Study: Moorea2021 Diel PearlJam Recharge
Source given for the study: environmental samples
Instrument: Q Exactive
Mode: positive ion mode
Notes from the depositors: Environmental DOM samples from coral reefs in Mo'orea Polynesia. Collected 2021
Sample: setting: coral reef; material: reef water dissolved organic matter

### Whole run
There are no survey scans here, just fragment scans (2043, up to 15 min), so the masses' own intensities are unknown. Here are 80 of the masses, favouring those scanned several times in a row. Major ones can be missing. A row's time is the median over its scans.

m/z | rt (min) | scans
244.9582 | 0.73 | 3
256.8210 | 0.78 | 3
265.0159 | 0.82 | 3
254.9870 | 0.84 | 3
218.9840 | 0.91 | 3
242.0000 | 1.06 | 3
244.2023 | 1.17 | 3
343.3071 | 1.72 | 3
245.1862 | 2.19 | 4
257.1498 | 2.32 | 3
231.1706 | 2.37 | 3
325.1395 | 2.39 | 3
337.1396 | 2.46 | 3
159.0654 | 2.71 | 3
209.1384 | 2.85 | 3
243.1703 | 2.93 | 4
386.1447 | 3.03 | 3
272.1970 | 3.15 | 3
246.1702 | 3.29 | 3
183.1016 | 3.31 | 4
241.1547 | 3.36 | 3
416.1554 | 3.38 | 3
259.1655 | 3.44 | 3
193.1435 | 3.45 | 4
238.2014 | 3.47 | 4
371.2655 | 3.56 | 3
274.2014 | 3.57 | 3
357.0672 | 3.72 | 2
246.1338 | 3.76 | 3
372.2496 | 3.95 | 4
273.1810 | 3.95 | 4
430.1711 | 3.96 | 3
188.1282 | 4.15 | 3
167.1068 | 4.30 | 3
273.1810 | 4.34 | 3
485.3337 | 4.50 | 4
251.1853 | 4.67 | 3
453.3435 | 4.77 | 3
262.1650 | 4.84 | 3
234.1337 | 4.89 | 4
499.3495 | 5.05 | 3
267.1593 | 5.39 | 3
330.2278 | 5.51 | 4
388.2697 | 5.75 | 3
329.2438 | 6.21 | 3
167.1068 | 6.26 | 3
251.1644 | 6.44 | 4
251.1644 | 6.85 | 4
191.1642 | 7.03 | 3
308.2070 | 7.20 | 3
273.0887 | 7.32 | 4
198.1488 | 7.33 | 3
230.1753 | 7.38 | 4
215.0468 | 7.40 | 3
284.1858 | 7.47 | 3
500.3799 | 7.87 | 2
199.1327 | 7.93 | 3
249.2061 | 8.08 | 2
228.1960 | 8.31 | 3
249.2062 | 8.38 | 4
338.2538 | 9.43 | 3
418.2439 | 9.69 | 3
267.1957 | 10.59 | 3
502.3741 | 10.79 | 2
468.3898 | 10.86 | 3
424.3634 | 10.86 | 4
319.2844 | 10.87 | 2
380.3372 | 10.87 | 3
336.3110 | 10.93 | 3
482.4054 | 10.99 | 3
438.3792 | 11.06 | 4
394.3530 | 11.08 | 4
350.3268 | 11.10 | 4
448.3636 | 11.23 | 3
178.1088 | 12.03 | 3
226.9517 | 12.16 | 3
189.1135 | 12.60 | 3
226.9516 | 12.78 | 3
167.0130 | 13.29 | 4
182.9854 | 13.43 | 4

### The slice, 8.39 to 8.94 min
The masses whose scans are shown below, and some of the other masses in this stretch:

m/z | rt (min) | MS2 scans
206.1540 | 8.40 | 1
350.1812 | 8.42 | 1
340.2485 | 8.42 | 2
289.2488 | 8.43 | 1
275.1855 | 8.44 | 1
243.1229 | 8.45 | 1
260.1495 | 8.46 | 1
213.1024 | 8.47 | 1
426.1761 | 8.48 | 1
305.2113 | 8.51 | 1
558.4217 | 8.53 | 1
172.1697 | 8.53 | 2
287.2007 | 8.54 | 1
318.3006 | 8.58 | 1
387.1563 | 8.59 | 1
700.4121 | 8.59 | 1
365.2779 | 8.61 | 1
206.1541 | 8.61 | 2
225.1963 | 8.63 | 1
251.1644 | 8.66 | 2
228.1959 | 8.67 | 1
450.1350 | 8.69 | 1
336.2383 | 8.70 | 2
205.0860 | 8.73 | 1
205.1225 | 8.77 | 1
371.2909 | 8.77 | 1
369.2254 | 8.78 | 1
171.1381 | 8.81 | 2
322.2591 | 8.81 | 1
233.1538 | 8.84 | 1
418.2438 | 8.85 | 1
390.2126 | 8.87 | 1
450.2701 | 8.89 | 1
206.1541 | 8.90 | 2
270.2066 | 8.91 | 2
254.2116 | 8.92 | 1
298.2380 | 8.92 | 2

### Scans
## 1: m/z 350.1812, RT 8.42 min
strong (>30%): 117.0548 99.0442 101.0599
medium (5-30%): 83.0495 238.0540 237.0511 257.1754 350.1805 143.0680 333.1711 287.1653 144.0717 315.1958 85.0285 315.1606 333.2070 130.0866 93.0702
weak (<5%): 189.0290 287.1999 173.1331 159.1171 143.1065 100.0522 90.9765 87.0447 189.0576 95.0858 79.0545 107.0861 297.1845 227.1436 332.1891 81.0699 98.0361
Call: Ion formula C15H28NO8+; adduct and structure open. Estimated probability 0.97.
Annotated peaks:
- m/z 79.0545 C6H7+
- m/z 83.0495 C5H7O+
- m/z 85.0285 C4H5O2+
- m/z 87.0447 C4H7O2+
- m/z 93.0702 C7H9+
- m/z 95.0858 C7H11+
- m/z 99.0442 C5H7O2+
- m/z 101.0599 C5H9O2+
- m/z 107.0861 C8H11+
- m/z 117.0548 C5H9O3+
- m/z 143.1065 C8H15O2+
- m/z 159.1171 C12H15+
- m/z 173.1331 C13H17+
- m/z 257.1754 C14H25O4+ (CH3NO4 lost)
- m/z 350.1805 C15H28NO8+ precursor

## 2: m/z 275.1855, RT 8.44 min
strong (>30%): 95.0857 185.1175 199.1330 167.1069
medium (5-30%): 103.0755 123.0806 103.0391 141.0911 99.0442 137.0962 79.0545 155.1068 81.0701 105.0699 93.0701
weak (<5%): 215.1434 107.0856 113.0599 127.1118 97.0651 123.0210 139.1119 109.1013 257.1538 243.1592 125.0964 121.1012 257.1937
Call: Ion formula C14H27O5+; adduct and structure open. Estimated probability 0.99.
Annotated peaks:
- m/z 79.0545 C6H7+
- m/z 81.0701 C6H9+
- m/z 93.0701 C7H9+
- m/z 95.0857 C7H11+
- m/z 99.0442 C5H7O2+
- m/z 103.0391 C4H7O3+
- m/z 103.0755 C5H11O2+
- m/z 105.0699 C8H9+
- m/z 123.0806 C8H11O+
- m/z 137.0962 C9H13O+
- m/z 141.0911 C8H13O2+
- m/z 155.1068 C9H15O2+
- m/z 185.1175 C10H17O3+ (C4H10O2 lost)
- m/z 199.1330 C11H19O3+ (C3H8O2 lost)

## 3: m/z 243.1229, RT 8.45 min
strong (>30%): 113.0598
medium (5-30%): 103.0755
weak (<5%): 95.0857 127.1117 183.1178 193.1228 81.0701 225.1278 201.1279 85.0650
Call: Ion formula C12H19O5+; adduct and structure open. This ion alone may not settle the call. Estimated probability 0.95.
Annotated peaks:
- m/z 95.0857 C7H11+
- m/z 103.0755 C5H11O2+
- m/z 113.0598 C6H9O2+

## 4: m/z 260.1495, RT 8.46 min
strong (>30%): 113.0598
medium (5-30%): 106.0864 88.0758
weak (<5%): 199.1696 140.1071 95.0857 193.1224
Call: Ion formula C12H22NO5+; adduct and structure open. Estimated probability 0.95.
Annotated peaks:
- m/z 88.0758 C4H10NO+
- m/z 106.0864 C4H12NO2+
- m/z 113.0598 C6H9O2+
Structure candidates for C12H18O5 [M+NH4]+, most likely first:
- C=C(C)C(=O)OCCOCCOC(=O)C(=C)C (0.18)
- C=C(C)C(=O)OC(C)OC(C)OC(=O)C(=C)C (0.09)
- not listed (0.73)

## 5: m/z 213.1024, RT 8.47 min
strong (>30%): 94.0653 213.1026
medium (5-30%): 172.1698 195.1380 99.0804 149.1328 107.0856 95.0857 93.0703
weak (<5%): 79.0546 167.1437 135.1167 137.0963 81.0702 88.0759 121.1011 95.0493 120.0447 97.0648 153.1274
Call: [M+H]+ of C13H12N2O: 1,3-Diphenylurea, O=C(Nc1ccccc1)Nc1ccccc1. Estimated probability 0.99. Class: Benzene and substituted derivatives.
Annotated peaks:
- m/z 79.0546 C6H7+
- m/z 93.0703 C7H9+
- m/z 94.0653 C6H8N+
- m/z 213.1026 C13H13N2O+ precursor
Structure candidates for C13H12N2O [M+H]+, most likely first:
- 1,3-Diphenylurea, O=C(Nc1ccccc1)Nc1ccccc1 (0.99)
- not listed (0.01)

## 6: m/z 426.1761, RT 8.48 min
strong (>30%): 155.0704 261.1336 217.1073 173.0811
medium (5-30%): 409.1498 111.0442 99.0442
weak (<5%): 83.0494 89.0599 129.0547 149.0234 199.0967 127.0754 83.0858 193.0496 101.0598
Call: Ion C20H28NO9+, likely [M+NH4]+ of C20H24O9; structure open. Estimated probability 0.99. Class: Carboxylic acids and derivatives.
Annotated peaks:
- m/z 83.0494 C5H7O+
- m/z 89.0599 C4H9O2+
- m/z 99.0442 C5H7O2+
- m/z 111.0442 C6H7O2+
- m/z 155.0704 C8H11O3+
- m/z 173.0811 C8H13O4+
- m/z 217.1073 C10H17O5+
- m/z 261.1336 C12H21O6+
- m/z 409.1498 C20H25O9+ (NH3 lost)
Structure candidates for C20H24O9 [M+NH4]+, most likely first:
- O=C1CCCCC(=O)OCCOC(=O)c2ccccc2C(=O)OCCOCCO1 (0.42)
- O=C1CCCCC(=O)OCCOC(=O)c2cccc(c2)C(=O)OCCOCCO1 (0.12)
- not listed (0.46)

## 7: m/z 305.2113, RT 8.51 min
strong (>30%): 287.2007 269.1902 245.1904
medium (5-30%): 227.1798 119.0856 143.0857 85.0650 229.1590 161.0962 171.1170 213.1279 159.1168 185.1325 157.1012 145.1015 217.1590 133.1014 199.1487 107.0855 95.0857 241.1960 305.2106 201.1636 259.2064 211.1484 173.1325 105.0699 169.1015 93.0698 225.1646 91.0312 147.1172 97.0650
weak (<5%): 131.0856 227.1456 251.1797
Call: Ion formula C19H29O3+; adduct and structure open. Estimated probability 1.00.
Annotated peaks:
- m/z 85.0650 C5H9O+
- m/z 93.0698 C7H9+
- m/z 95.0857 C7H11+
- m/z 97.0650 C6H9O+
- m/z 105.0699 C8H9+
- m/z 107.0855 C8H11+
- m/z 119.0856 C9H11+
- m/z 131.0856 C10H11+
- m/z 133.1014 C10H13+
- m/z 143.0857 C11H11+
- m/z 145.1015 C11H13+
- m/z 147.1172 C11H15+
- m/z 157.1012 C12H13+
- m/z 159.1168 C12H15+
- m/z 161.0962 C11H13O+
- m/z 171.1170 C13H15+
- m/z 173.1325 C13H17+
- m/z 185.1325 C14H17+
- m/z 199.1487 C15H19+
- m/z 201.1636 C15H21+
- m/z 211.1484 C16H19+
- m/z 217.1590 C15H21O+ (C4H8O2 lost)
- m/z 225.1646 C17H21+
- m/z 227.1798 C17H23+ (C2H6O3 lost)
- m/z 229.1590 C16H21O+ (C3H8O2 lost)
- m/z 241.1960 C18H25+ (CH2O2 + H2O lost)
- m/z 245.1904 C17H25O+ (C2H4O2 lost)
- m/z 251.1797 C19H23+ (3 H2O lost)
- m/z 259.2064 C18H27O+ (CH2O2 lost)
- m/z 269.1902 C19H25O+ (2 H2O lost)
- m/z 287.2007 C19H27O2+ (H2O lost)
- m/z 305.2106 C19H29O3+ precursor

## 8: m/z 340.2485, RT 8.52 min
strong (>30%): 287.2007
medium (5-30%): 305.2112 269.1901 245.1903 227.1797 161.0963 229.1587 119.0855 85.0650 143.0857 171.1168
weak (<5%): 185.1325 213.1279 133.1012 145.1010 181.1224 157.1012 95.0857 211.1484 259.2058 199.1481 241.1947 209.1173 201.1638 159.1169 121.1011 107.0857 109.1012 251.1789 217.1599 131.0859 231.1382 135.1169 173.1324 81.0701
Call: Ion formula C19H34NO4+; adduct and structure open. Estimated probability 1.00.
Annotated peaks:
- m/z 85.0650 C5H9O+
- m/z 119.0855 C9H11+
- m/z 133.1012 C10H13+
- m/z 143.0857 C11H11+
- m/z 145.1010 C11H13+
- m/z 161.0963 C11H13O+
- m/z 171.1168 C13H15+
- m/z 185.1325 C14H17+
- m/z 227.1797 C17H23+
- m/z 229.1587 C16H21O+
- m/z 245.1903 C17H25O+
- m/z 269.1901 C19H25O+
- m/z 287.2007 C19H27O2+ (2 H2O + NH3 lost)
- m/z 305.2112 C19H29O3+ (H2O + NH3 lost)

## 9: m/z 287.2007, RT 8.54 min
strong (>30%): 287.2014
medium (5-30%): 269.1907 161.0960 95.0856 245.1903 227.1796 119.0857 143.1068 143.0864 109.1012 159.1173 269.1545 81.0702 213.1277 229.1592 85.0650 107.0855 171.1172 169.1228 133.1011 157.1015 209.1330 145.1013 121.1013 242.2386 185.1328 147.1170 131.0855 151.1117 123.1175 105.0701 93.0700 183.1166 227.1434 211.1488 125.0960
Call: Ion formula C19H27O2+; adduct and structure open. Estimated probability 1.00.
Annotated peaks:
- m/z 81.0702 C6H9+
- m/z 85.0650 C5H9O+
- m/z 93.0700 C7H9+
- m/z 95.0856 C7H11+
- m/z 105.0701 C8H9+
- m/z 107.0855 C8H11+
- m/z 109.1012 C8H13+
- m/z 119.0857 C9H11+
- m/z 121.1013 C9H13+
- m/z 123.1175 C9H15+
- m/z 125.0960 C8H13O+
- m/z 131.0855 C10H11+
- m/z 133.1011 C10H13+
- m/z 143.0864 C11H11+
- m/z 143.1068 C8H15O2+
- m/z 145.1013 C11H13+
- m/z 147.1170 C11H15+
- m/z 151.1117 C10H15O+
- m/z 157.1015 C12H13+
- m/z 159.1173 C12H15+
- m/z 161.0960 C11H13O+
- m/z 169.1228 C10H17O2+
- m/z 171.1172 C13H15+
- m/z 183.1166 C14H15+
- m/z 185.1328 C14H17+
- m/z 209.1330 C16H17+
- m/z 211.1488 C16H19+ (C3H8O2 lost)
- m/z 213.1277 C15H17O+ (C4H10O lost)
- m/z 227.1434 C16H19O+ (C3H8O lost)
- m/z 227.1796 C17H23+ (C2H4O2 lost)
- m/z 229.1592 C16H21O+ (C3H6O lost)
- m/z 245.1903 C17H25O+ (C2H2O lost)
- m/z 269.1907 C19H25O+ (H2O lost)
- m/z 287.2014 C19H27O2+ precursor

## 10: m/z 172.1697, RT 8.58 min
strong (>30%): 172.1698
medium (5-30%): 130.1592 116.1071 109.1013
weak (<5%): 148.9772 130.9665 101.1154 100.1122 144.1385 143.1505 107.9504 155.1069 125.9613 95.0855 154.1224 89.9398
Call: Ion C10H22NO+, likely [M+H]+ of C10H21NO; structure open. Estimated probability 0.97.
Annotated peaks:
- m/z 95.0855 C7H11+
- m/z 100.1122 C6H14N+ (C4H8O lost)
- m/z 109.1013 C8H13+
- m/z 116.1071 C6H14NO+ (C4H8 lost)
- m/z 130.1592 C8H20N+ (C2H2O lost)
- m/z 144.1385 C8H18NO+ (C2H4 lost)
- m/z 172.1698 C10H22NO+ precursor
Structure candidates for C10H21NO [M+H]+, most likely first:
- N,N-Dibutylacetamide, CCCCN(CCCC)C(C)=O (0.12)
- not listed (0.88)

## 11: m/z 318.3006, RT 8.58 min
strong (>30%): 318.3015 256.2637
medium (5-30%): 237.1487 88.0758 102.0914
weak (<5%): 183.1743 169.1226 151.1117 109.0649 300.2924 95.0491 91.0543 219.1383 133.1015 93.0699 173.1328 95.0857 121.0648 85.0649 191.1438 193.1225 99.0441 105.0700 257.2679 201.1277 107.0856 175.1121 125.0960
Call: Ion formula C18H40NO3+; adduct and structure open. Estimated probability 0.98.
Annotated peaks:
- m/z 91.0543 C7H7+
- m/z 95.0491 C6H7O+
- m/z 109.0649 C7H9O+
- m/z 151.1117 C10H15O+
- m/z 169.1226 C10H17O2+
- m/z 256.2637 C16H34NO+ (C2H6O2 lost)
- m/z 318.3015 C18H40NO3+ precursor

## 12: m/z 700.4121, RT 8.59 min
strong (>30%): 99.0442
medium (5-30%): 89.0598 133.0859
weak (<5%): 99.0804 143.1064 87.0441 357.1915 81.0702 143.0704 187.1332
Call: Ion C32H62NO15+, likely [M+NH4]+ of C32H58O15; structure open. Estimated probability 0.98.
Annotated peaks:
- m/z 89.0598 C4H9O2+
- m/z 99.0442 C5H7O2+
- m/z 99.0804 C6H11O+
- m/z 133.0859 C6H13O3+
- m/z 143.1064 C8H15O2+

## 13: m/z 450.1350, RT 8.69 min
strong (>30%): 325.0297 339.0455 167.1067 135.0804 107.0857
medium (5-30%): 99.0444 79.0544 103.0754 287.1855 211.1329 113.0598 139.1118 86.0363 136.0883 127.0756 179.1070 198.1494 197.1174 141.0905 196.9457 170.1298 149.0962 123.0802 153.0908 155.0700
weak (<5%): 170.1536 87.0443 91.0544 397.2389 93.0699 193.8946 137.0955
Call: Fragments with one fitting formula: 155.0700 C8H11O3+, 149.0962 C10H13O+, 139.1118 C9H15O+, 135.0804 C9H11O+, 127.0756 C7H11O2+, 123.0802 C8H11O+, 113.0598 C6H9O2+, 107.0857 C8H11+, 103.0754 C5H11O2+, 99.0444 C5H7O2+, 79.0544 C6H7+.

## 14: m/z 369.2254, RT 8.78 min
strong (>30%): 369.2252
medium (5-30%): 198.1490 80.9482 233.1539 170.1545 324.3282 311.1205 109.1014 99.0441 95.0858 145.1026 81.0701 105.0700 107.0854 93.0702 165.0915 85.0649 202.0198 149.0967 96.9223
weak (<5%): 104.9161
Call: Best ion formula, uncertain: C18H34NaO6+. This ion alone may not settle the call.

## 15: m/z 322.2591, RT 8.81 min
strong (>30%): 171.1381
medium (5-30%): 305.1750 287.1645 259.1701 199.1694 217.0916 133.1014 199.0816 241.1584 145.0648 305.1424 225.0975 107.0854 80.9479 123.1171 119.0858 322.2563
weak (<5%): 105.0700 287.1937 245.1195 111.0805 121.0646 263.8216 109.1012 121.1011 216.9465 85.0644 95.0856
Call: Tentatively 2-[2-(2-ethoxyethoxy)ethoxy]ethyl octanoate, CCCCCCCC(=O)OCCOCCOCCOCC (C16H32O5, [M+NH4]+). Estimated probability 0.57. Class: Fatty Acyls.
Annotated peaks:
- m/z 105.0700 C8H9+
- m/z 107.0854 C8H11+
- m/z 109.1012 C8H13+
- m/z 111.0805 C7H11O+
- m/z 119.0858 C9H11+
- m/z 121.0646 C8H9O+
- m/z 121.1011 C9H13+
- m/z 123.1171 C9H15+
- m/z 133.1014 C10H13+
- m/z 171.1381 C10H19O2+
- m/z 322.2563 C16H36NO5+ precursor
Structure candidates for C16H32O5 [M+NH4]+, most likely first:
- 2-[2-(2-ethoxyethoxy)ethoxy]ethyl octanoate, CCCCCCCC(=O)OCCOCCOCCOCC (0.57)
- 2-[2-(2-ethoxyethoxy)ethoxy]ethyl 2-ethylhexanoate, CCCCC(CC)C(=O)OCCOCCOCCOCC (0.07)
- 2-[2-(2-hydroxyethoxy)ethoxy]ethyl decanoate, CCCCCCCCCC(=O)OCCOCCOCCO (0.04)
- not listed (0.32)

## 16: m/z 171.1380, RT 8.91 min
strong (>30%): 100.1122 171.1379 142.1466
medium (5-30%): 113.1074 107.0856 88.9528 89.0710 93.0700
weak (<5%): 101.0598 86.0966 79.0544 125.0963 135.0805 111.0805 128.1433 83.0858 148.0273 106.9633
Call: Ion C10H19O2+, likely [M+H]+ of C10H18O2; structure open. Some main peaks are unassigned, so the spectrum may be mixed.

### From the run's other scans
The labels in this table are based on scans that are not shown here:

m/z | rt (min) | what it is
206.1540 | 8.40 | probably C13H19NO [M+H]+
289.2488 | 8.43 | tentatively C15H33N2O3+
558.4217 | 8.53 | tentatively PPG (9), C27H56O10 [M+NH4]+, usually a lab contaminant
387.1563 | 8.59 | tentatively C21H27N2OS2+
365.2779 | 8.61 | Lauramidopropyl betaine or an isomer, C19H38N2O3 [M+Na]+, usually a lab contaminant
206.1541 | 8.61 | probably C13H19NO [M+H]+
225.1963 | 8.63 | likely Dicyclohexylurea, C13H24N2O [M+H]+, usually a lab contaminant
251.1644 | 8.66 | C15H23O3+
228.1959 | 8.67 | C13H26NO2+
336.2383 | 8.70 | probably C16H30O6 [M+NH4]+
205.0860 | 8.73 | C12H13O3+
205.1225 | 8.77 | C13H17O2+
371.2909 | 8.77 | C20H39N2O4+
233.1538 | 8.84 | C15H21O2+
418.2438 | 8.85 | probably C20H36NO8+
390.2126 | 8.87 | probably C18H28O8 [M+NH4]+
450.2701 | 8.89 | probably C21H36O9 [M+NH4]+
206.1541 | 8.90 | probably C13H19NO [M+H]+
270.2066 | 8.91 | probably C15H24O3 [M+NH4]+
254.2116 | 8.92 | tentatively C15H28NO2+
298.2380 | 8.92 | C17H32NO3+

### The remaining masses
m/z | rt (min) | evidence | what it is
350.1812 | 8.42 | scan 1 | C15H28NO8+
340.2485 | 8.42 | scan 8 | C19H34NO4+
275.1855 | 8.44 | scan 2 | C14H27O5+
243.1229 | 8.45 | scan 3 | probably C12H19O5+
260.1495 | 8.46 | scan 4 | C12H22NO5+
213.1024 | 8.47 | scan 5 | 1,3-Diphenylurea, C13H12N2O [M+H]+, usually a lab contaminant
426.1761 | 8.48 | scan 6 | probably C20H24O9 [M+NH4]+
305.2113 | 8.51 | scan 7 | C19H29O3+
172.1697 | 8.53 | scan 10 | probably C10H21NO [M+H]+
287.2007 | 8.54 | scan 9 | C19H27O2+
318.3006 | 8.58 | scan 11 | C18H40NO3+
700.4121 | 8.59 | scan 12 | probably C32H58O15 [M+NH4]+
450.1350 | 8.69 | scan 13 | unknown
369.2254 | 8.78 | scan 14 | tentatively C18H34NaO6+
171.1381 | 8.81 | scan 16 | probably C10H18O2 [M+H]+ (the spectrum may be mixed)
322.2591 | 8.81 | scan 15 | tentatively 2-[2-(2-ethoxyethoxy)ethoxy]ethyl octanoate, C16H32O5 [M+NH4]+, usually a lab contaminant